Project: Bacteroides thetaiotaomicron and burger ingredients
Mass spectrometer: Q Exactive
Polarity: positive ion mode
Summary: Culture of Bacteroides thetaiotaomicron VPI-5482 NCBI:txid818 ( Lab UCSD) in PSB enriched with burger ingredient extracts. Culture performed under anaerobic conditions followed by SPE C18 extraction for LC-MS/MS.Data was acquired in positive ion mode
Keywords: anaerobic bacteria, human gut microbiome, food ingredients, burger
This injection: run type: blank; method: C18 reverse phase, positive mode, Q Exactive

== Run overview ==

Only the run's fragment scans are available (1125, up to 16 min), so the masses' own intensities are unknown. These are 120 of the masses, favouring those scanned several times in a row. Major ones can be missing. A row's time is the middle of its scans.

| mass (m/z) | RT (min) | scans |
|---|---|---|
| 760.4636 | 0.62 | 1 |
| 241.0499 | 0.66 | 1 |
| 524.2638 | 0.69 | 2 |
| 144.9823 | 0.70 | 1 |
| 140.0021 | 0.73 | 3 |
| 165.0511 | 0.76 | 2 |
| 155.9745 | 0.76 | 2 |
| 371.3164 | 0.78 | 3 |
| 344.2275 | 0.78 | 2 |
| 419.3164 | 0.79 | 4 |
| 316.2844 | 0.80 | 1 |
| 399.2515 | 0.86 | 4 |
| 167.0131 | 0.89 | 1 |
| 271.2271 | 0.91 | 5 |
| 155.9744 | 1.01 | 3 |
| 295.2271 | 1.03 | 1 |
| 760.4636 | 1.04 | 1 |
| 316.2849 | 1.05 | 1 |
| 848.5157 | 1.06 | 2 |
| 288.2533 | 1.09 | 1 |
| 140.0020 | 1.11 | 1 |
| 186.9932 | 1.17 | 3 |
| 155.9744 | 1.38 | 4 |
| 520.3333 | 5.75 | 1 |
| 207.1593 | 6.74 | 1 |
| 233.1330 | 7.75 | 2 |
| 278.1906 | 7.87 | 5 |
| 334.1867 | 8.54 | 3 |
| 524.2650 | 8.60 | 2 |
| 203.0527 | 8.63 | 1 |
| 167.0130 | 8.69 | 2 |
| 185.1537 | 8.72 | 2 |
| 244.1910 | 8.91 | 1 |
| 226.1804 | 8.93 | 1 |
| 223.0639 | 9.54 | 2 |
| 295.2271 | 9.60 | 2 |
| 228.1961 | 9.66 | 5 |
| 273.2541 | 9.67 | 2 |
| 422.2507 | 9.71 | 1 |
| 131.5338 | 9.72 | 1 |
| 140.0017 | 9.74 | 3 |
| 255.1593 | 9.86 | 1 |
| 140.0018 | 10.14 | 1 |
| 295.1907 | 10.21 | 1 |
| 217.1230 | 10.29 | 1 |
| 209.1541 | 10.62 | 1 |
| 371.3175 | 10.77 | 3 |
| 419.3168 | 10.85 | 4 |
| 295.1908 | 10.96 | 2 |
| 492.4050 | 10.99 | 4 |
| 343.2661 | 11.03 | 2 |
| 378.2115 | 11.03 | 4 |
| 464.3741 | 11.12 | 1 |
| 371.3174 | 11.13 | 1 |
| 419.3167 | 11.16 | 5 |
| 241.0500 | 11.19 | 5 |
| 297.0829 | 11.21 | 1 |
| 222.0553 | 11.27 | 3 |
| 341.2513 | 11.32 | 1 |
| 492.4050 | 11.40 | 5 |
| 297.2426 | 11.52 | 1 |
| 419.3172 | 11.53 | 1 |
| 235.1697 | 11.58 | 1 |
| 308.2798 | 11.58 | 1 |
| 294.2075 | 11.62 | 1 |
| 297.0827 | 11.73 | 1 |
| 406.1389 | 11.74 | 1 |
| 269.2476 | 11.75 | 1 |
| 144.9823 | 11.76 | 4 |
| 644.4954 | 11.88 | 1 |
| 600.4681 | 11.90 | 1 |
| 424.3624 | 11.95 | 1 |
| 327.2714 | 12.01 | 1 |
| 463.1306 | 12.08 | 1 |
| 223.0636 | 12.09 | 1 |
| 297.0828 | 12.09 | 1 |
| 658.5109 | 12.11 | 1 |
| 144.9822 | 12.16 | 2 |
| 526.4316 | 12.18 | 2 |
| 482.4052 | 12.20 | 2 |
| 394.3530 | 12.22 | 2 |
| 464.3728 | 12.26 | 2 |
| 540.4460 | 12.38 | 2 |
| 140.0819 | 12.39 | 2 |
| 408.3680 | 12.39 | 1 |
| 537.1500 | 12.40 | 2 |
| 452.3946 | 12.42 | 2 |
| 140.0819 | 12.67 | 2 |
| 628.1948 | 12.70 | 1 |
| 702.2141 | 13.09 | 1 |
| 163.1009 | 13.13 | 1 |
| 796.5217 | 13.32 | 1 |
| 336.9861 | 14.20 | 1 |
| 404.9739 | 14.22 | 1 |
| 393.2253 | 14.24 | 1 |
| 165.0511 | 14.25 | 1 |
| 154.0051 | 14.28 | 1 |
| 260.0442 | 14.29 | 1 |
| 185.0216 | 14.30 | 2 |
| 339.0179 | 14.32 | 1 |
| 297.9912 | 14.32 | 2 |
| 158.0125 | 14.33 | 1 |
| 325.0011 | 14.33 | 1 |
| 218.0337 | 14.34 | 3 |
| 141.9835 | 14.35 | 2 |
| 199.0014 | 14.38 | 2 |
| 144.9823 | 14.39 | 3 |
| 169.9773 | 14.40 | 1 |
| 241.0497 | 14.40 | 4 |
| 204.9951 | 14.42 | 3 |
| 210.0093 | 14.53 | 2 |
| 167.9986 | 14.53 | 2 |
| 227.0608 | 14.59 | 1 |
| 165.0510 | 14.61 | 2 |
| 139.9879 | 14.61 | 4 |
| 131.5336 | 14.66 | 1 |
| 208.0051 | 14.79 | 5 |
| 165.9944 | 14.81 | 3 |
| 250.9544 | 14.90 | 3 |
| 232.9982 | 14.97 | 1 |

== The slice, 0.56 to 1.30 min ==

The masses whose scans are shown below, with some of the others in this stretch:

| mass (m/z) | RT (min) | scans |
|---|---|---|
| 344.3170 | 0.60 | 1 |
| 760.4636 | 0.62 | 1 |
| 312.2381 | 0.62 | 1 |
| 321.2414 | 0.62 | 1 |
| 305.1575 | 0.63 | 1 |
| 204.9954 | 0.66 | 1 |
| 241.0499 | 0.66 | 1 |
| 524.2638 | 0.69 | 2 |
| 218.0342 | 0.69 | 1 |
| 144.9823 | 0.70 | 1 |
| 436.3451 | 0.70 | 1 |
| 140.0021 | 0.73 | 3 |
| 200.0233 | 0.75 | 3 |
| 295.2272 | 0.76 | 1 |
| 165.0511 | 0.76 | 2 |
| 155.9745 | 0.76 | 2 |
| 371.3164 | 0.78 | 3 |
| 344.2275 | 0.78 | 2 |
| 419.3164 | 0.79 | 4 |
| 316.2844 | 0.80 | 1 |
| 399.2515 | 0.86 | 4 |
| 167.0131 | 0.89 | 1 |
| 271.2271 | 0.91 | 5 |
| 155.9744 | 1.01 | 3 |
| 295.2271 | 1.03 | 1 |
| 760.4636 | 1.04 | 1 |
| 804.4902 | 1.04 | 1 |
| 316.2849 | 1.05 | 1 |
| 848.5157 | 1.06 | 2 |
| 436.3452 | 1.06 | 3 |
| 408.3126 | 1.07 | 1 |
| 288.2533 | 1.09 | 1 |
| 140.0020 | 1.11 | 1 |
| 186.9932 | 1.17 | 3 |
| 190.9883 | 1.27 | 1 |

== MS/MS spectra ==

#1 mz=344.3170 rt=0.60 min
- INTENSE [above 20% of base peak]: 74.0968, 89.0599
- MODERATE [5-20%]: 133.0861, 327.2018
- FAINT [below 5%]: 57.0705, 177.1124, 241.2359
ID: The ion is C20H42NO3+. Estimated probability 0.93.
Fragment ions:
- 57.0705 = C4H9+
- 74.0968 = C4H12N+
Ranked candidates for C20H38O3 [M+NH4]+:
- octadec-9-enyl 2-hydroxyacetate, CCCCCCCCC=CCCCCCCCCOC(=O)CO 11%
- [(Z)-octadec-13-enyl] 2-hydroxyacetate, CCCCC=CCCCCCCCCCCCCOC(=O)CO 5%
- other 84%

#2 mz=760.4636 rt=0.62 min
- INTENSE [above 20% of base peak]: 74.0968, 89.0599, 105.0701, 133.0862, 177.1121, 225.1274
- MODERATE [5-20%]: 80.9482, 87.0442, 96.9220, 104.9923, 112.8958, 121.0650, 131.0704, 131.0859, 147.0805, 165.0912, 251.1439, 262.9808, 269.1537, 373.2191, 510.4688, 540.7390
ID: Low-mass fragments fit 133.0862 C6H13O3+, 131.0859 C10H11+, 131.0704 C6H11O3+, 121.0650 C8H9O+, 105.0701 C8H9+, 89.0599 C4H9O2+, 87.0442 C4H7O2+, 74.0968 C4H12N+. No formula scored well. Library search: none.

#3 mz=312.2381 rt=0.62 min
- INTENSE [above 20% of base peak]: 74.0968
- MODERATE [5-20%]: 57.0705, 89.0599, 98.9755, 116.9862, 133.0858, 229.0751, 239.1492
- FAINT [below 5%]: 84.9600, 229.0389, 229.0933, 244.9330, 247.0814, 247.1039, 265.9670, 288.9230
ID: Low-mass fragments fit 89.0599 C4H9O2+, 74.0968 C4H12N+, 57.0705 C4H9+. No formula scored well. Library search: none.

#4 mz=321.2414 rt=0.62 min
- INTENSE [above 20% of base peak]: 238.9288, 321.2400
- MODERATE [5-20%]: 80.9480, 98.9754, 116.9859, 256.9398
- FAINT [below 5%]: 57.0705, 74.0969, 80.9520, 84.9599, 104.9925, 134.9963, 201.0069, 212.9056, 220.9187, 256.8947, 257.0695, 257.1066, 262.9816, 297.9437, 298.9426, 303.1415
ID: Tentative composition C18H34NaO3+. This ion alone may not settle the call.

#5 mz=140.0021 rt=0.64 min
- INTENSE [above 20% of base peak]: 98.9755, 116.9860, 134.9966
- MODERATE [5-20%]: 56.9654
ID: Likely inorganic or metal-containing ion. Estimated probability 0.80.

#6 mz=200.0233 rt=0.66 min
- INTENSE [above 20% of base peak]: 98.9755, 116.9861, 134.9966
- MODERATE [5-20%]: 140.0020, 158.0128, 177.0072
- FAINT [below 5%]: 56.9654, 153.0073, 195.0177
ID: Likely inorganic or metal-containing ion. Estimated probability 0.80.

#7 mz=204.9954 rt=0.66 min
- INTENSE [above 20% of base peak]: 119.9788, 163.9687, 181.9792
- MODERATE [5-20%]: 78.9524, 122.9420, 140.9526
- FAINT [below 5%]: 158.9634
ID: Likely inorganic or metal-containing ion. Estimated probability 0.80.

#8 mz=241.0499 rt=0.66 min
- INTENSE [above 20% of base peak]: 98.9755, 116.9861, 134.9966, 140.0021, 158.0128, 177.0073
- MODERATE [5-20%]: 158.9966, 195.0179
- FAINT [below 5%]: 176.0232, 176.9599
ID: Probably not a sample metabolite as such: calcium adduct ion, CaC8H13N2O4+. Estimated probability 0.88.

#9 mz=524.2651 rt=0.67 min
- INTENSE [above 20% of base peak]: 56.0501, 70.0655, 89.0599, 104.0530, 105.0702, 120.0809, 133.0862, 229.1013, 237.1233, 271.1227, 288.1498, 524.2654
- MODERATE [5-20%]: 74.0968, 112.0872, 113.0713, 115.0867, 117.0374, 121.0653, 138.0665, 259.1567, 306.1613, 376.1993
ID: [M+H]+ of C23H37N7O5S; a weak lead is Met-Arg-Phe-Ala acetate salt, CSCCC(N)C(=O)NC(CCCN=C(N)N)C(=O)NC(Cc1ccccc1)C(=O)NC(C)C(=O)O or something close to it. Estimated probability 0.52. Class: Polypeptides.
Fragment ions:
- 56.0501 = C3H6N+
- 70.0655 = C4H8N+
- 74.0968 = C4H12N+
- 104.0530 = C4H10NS+
- 105.0702 = C8H9+
- 112.0872 = C5H10N3+
- 113.0713 = C5H9N2O+
- 115.0867 = C5H11N2O+
- 117.0374 = C5H9OS+
- 120.0809 = C8H10N+
- 121.0653 = C8H9O+
- 138.0665 = C6H8N3O+
- 237.1233 = C12H17N2O3+
- 376.1993 = C18H26N5O4+
- 524.2654 = C23H38N7O5S+ precursor
Ranked candidates for C23H37N7O5S [M+H]+:
- Met-Arg-Phe-Ala acetate salt, CSCCC(N)C(=O)NC(CCCN=C(N)N)C(=O)NC(Cc1ccccc1)C(=O)NC(C)C(=O)O 12%
- other 88%

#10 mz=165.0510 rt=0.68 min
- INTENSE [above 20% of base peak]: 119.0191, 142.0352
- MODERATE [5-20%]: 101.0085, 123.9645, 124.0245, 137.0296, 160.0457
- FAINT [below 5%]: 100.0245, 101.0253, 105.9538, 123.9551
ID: Probably not a sample metabolite as such: magnesium adduct ion, MgC6H9N2O2+. Estimated probability 0.94.

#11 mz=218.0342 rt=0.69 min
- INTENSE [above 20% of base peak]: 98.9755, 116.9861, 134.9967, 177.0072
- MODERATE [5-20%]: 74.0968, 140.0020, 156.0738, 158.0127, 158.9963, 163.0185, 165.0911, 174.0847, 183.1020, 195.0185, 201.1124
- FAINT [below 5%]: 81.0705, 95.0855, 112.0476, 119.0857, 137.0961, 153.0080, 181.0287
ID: Likely inorganic or metal-containing ion. Estimated probability 0.80.

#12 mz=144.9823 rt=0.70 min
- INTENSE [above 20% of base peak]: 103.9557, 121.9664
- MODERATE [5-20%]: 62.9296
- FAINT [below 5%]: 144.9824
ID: Likely inorganic or metal-containing ion. Estimated probability 0.80.

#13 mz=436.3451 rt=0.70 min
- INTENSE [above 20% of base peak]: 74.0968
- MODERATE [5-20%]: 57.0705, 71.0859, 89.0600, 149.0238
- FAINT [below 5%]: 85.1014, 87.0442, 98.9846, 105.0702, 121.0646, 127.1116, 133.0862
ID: Low-mass fragments fit 89.0600 C4H9O2+, 74.0968 C4H12N+, 71.0859 C5H11+, 57.0705 C4H9+. Ranked ion formulas (unconfirmed): C23H50NO4S+, score 0.15. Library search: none.

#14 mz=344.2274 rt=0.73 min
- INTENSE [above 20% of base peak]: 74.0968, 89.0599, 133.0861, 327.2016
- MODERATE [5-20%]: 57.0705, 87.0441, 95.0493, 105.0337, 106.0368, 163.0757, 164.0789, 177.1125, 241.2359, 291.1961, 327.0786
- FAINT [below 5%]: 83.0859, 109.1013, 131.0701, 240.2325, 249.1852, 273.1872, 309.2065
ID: The ion is C14H34NO8+. Estimated probability 1.00. Class: Organooxygen compounds.
Fragment ions:
- 57.0705 = C4H9+
- 87.0441 = C4H7O2+
- 89.0599 = C4H9O2+
- 95.0493 = C6H7O+
- 105.0337 = C7H5O+
- 133.0861 = C6H13O3+
- 163.0757 = C10H11O2+
- 177.1125 = C8H17O4+
- 327.2016 = C14H31O8+ loss of NH3

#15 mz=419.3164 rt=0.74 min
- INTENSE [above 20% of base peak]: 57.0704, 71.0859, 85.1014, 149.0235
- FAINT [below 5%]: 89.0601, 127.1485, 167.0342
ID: The ion is C26H43O4+. Estimated probability 1.00. Class: Benzene and substituted derivatives.
Fragment ions:
- 57.0704 = C4H9+
- 71.0859 = C5H11+
- 85.1014 = C6H13+
- 149.0235 = C8H5O3+

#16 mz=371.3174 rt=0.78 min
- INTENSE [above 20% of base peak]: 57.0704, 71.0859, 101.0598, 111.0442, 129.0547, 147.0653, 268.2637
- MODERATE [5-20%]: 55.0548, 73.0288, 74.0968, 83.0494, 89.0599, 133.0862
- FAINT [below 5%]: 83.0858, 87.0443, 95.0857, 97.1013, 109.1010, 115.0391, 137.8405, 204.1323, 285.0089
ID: Tentatively Di(2-ethylhexyl) adipate, CCCCC(CC)COC(=O)CCCCC(=O)OCC(CC)CCCC (C22H42O4, [M+H]+). Estimated probability 0.52. Class: Fatty Acyls.
Fragment ions:
- 55.0548 = C4H7+
- 57.0704 = C4H9+
- 71.0859 = C5H11+
- 73.0288 = C3H5O2+
- 83.0494 = C5H7O+
- 101.0598 = C5H9O2+
- 111.0442 = C6H7O2+
- 129.0547 = C6H9O3+
- 147.0653 = C6H11O4+
Ranked candidates for C22H42O4 [M+H]+:
- Di(2-ethylhexyl) adipate, CCCCC(CC)COC(=O)CCCCC(=O)OCC(CC)CCCC 52%
- other 48%

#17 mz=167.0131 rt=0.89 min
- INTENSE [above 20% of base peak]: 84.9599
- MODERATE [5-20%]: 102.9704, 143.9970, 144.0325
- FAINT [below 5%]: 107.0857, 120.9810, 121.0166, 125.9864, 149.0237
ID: Likely inorganic or metal-containing ion. Estimated probability 0.80.

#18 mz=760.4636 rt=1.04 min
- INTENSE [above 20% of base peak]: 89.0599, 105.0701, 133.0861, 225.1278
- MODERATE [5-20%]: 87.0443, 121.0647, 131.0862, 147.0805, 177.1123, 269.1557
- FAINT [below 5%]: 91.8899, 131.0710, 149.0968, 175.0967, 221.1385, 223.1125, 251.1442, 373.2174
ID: Low-mass fragments fit 133.0861 C6H13O3+, 131.0862 C10H11+, 105.0701 C8H9+, 89.0599 C4H9O2+, 87.0443 C4H7O2+. No formula scored well. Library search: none.

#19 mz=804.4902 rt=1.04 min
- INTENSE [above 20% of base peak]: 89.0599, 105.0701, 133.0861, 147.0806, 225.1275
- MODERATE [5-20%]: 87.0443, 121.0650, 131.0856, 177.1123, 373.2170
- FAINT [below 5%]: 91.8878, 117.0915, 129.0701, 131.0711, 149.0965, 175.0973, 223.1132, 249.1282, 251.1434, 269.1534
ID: Likely formula C44H66O12 ([M+NH4]+, ion C44H70NO12+). Estimated probability 0.71.
Fragment ions:
- 87.0443 = C4H7O2+
- 105.0701 = C8H9+
- 121.0650 = C8H9O+
- 131.0856 = C10H11+
- 147.0806 = C10H11O+
- 149.0965 = C10H13O+
- 225.1275 = C16H17O+
- 373.2170 = C26H29O2+

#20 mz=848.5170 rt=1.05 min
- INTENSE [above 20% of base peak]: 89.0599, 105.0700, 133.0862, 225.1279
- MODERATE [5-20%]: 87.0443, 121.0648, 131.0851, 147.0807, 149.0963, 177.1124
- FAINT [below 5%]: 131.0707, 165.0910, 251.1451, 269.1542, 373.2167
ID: Likely formula C46H70O13 ([M+NH4]+, ion C46H74NO13+). Estimated probability 0.72.
Fragment ions:
- 87.0443 = C4H7O2+
- 105.0700 = C8H9+
- 121.0648 = C8H9O+
- 131.0851 = C10H11+
- 147.0807 = C10H11O+
- 149.0963 = C10H13O+
- 225.1279 = C16H17O+
Ranked candidates for C46H70O13 [M+NH4]+:
- CC(OCCOCCOCCOCCOCCOCCOCCOCCOCCOCCOCCOCCOc1ccc(C(C)c2ccccc2)cc1)c1ccccc1 (in silico) 11%
- other 89%

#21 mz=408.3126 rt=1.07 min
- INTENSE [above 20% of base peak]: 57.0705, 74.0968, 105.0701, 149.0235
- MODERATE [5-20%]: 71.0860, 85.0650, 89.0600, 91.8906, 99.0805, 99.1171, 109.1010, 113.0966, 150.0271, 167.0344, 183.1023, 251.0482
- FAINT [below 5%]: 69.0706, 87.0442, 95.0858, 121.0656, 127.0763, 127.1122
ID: The ion is C24H42NO4+. Estimated probability 1.00. Class: Benzene and substituted derivatives.
Fragment ions:
- 57.0705 = C4H9+
- 69.0706 = C5H9+
- 71.0860 = C5H11+
- 85.0650 = C5H9O+
- 87.0442 = C4H7O2+
- 95.0858 = C7H11+
- 99.0805 = C6H11O+
- 99.1171 = C7H15+
- 105.0701 = C8H9+
- 109.1010 = C8H13+
- 113.0966 = C7H13O+
- 121.0656 = C8H9O+
- 127.0763 = C7H11O2+
- 127.1122 = C8H15O+
- 149.0235 = C8H5O3+
- 167.0344 = C8H7O4+
- 183.1023 = C10H15O3+

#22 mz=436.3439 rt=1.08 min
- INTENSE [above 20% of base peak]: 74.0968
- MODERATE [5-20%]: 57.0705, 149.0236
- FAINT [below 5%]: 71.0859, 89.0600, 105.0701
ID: Ranked ion formulas (unconfirmed): C26H46NO4+, score 0.65. If right, neutral C26H45NO4, [M+H]+. Under C26H46NO4+: assigned product ions: 149.0236 C8H5O3+, 74.0968 C4H12N+, 57.0705 C4H9+. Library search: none.

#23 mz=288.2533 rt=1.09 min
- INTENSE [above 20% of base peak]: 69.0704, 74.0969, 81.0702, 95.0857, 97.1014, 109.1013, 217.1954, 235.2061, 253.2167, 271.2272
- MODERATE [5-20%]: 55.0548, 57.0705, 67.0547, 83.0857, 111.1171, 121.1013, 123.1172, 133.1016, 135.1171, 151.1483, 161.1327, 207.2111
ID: The ion is C16H34NO3+. Estimated probability 0.99. Class: Fatty Acyls.
Fragment ions:
- 55.0548 = C4H7+
- 57.0705 = C4H9+
- 67.0547 = C5H7+
- 69.0704 = C5H9+
- 81.0702 = C6H9+
- 83.0857 = C6H11+
- 95.0857 = C7H11+
- 97.1014 = C7H13+
- 109.1013 = C8H13+
- 111.1171 = C8H15+
- 121.1013 = C9H13+
- 123.1172 = C9H15+
- 133.1016 = C10H13+
- 135.1171 = C10H15+
- 151.1483 = C11H19+
- 207.2111 = C15H27+
- 217.1954 = C16H25+
- 235.2061 = C16H27O+ loss of 2 H2O + NH3
- 253.2167 = C16H29O2+ loss of H2O + NH3
- 271.2272 = C16H31O3+ loss of NH3

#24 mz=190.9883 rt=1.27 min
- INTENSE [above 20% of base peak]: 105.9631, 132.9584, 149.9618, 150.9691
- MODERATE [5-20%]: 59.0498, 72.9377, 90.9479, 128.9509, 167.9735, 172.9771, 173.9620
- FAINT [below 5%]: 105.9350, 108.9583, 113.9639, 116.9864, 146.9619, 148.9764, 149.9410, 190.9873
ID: Likely inorganic or metal-containing ion. Estimated probability 0.80.

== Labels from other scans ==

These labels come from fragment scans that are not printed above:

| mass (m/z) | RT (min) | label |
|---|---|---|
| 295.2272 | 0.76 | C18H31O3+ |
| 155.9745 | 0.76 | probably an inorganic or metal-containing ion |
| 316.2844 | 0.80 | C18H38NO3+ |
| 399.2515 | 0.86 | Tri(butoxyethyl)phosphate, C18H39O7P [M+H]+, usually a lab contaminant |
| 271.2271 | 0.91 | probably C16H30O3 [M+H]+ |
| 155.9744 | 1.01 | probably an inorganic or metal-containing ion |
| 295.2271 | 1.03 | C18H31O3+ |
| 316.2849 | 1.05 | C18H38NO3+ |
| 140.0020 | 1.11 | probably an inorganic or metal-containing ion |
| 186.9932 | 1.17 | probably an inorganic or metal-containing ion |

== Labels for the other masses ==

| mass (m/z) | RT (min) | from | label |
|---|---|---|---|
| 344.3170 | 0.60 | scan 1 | C20H42NO3+ |
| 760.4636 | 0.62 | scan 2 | unknown |
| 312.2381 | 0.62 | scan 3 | unknown |
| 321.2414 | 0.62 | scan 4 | tentatively C18H34NaO3+ |
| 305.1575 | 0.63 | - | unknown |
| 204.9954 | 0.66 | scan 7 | probably an inorganic or metal-containing ion |
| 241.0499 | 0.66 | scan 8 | probably a calcium adduct ion |
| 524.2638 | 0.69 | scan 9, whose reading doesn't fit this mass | unknown |
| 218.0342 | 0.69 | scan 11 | probably an inorganic or metal-containing ion |
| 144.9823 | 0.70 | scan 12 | probably an inorganic or metal-containing ion |
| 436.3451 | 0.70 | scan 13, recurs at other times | unknown (perhaps background, or a peak's tail) |
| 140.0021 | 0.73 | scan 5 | probably an inorganic or metal-containing ion |
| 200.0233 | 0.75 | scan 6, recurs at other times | probably an inorganic or metal-containing ion (perhaps background, or a peak's tail) |
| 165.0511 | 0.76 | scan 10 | probably a magnesium adduct ion |
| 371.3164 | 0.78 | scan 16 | tentatively Di(2-ethylhexyl) adipate, C22H42O4 [M+H]+, usually a lab contaminant |
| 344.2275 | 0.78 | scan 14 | C14H34NO8+ |
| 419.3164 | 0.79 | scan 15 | C26H43O4+ |
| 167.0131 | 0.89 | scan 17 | probably an inorganic or metal-containing ion |
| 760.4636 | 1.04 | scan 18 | unknown |
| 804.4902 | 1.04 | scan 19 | probably C44H66O12 [M+NH4]+ |
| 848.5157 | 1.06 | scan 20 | probably C46H70O13 [M+NH4]+ |
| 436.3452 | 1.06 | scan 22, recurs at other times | unknown (perhaps background, or a peak's tail) |
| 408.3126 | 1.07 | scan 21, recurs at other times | C24H42NO4+ (perhaps background, or a peak's tail) |
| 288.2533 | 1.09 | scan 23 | C16H34NO3+ |
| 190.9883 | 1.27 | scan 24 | probably an inorganic or metal-containing ion |